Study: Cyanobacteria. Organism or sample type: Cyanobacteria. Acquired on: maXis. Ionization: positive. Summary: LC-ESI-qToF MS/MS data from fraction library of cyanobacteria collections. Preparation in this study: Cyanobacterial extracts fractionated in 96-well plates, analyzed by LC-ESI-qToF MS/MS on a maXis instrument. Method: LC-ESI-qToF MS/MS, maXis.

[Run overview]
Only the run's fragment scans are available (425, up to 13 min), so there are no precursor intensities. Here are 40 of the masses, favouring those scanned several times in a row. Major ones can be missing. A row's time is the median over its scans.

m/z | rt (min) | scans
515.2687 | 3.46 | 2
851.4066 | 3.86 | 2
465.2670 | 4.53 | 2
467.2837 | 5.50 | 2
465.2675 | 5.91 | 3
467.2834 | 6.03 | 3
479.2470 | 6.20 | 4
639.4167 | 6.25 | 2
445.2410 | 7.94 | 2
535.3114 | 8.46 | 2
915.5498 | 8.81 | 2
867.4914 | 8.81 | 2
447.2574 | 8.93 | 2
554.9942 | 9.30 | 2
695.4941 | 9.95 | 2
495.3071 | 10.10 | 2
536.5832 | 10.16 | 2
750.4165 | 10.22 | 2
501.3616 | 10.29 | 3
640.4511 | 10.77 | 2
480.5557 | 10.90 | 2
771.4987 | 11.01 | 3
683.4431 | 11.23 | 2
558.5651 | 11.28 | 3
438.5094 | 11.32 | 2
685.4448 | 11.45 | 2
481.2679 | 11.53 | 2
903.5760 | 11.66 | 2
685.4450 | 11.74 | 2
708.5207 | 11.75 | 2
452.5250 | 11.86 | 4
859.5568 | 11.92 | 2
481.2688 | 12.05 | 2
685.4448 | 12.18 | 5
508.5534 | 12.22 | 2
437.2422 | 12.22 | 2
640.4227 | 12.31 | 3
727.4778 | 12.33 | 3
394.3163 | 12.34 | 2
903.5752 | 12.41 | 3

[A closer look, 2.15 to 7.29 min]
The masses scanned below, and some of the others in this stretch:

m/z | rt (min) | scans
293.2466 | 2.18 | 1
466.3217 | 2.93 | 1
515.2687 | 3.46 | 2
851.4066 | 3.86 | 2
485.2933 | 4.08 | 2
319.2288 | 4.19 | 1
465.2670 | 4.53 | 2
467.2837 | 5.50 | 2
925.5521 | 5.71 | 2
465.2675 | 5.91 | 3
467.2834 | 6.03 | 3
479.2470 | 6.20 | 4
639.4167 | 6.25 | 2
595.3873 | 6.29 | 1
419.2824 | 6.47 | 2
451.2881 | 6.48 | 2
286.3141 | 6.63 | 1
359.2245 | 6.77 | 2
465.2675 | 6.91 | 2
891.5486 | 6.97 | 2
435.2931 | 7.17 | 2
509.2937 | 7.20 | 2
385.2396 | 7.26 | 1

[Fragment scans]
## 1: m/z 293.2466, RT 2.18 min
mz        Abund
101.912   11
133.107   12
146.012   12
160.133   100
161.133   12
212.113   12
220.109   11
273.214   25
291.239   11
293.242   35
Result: Tentatively Edetol, CC(O)CN(CCN(CC(C)O)CC(C)O)CC(C)O (C14H32N2O4, [M+H]+).

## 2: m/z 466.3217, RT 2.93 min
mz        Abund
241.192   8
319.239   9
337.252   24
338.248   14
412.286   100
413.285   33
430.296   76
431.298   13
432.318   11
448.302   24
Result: Best ion formula, uncertain: C26H44NO6+. A better scan would help confirm this.
Peaks:
319.239 = C24H31+
337.252 = C24H33O+
338.248 = C23H32NO+
412.286 = C26H38NO3+
413.285 = C23H41O6+
430.296 = C26H40NO4+
448.302 = C26H42NO5+

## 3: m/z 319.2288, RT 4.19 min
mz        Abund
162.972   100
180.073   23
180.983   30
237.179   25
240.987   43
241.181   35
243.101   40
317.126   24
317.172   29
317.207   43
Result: Best ion formula, uncertain: C20H31O3+. A better scan would help confirm this.

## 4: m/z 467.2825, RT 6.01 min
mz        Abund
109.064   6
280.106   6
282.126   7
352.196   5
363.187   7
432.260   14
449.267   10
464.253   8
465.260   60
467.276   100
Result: Best ion formula, uncertain: C22H44O8P+. A better scan would help confirm this.

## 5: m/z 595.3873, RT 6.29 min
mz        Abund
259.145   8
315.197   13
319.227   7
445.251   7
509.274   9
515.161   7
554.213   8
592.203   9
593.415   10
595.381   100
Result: Best ion formula, uncertain: C31H56NaO9+. This ion alone may not settle the call.

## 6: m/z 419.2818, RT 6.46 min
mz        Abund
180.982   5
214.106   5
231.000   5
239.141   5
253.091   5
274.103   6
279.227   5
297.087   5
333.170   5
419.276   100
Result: Best ion formula, uncertain: C23H40NaO5+. This ion alone may not settle the call.

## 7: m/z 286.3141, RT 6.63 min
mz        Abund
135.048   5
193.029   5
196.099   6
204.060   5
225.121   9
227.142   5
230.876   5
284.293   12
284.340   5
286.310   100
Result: Best ion formula, uncertain: C18H40NO+. A better scan would help confirm this.

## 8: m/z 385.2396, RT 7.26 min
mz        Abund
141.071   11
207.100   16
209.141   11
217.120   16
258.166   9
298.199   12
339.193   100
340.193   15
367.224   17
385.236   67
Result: Best ion formula, uncertain: C22H34NaO4+. A better scan would help confirm this.
Peaks:
141.071 = C11H9+
339.193 = C20H28NaO3+
367.224 = C22H32NaO3+
385.236 = C22H34NaO4+ precursor

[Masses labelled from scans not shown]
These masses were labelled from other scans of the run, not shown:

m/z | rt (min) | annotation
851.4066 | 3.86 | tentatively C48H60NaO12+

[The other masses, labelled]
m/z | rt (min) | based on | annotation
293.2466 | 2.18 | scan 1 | tentatively Edetol, C14H32N2O4 [M+H]+, usually a lab contaminant
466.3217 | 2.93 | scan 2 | tentatively C26H44NO6+
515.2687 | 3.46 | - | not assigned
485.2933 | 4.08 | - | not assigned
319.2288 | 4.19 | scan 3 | tentatively C20H31O3+
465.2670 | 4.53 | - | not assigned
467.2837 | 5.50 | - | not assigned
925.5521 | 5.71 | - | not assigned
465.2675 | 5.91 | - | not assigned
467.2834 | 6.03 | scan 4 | tentatively C22H44O8P+
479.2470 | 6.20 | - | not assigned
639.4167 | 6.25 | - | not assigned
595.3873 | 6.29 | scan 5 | tentatively C31H56NaO9+
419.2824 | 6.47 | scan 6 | tentatively C23H40NaO5+
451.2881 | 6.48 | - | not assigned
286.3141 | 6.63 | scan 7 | tentatively C18H40NO+
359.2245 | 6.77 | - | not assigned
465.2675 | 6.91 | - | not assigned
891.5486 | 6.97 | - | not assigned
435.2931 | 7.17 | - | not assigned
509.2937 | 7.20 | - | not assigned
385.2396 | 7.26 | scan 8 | tentatively C22H34NaO4+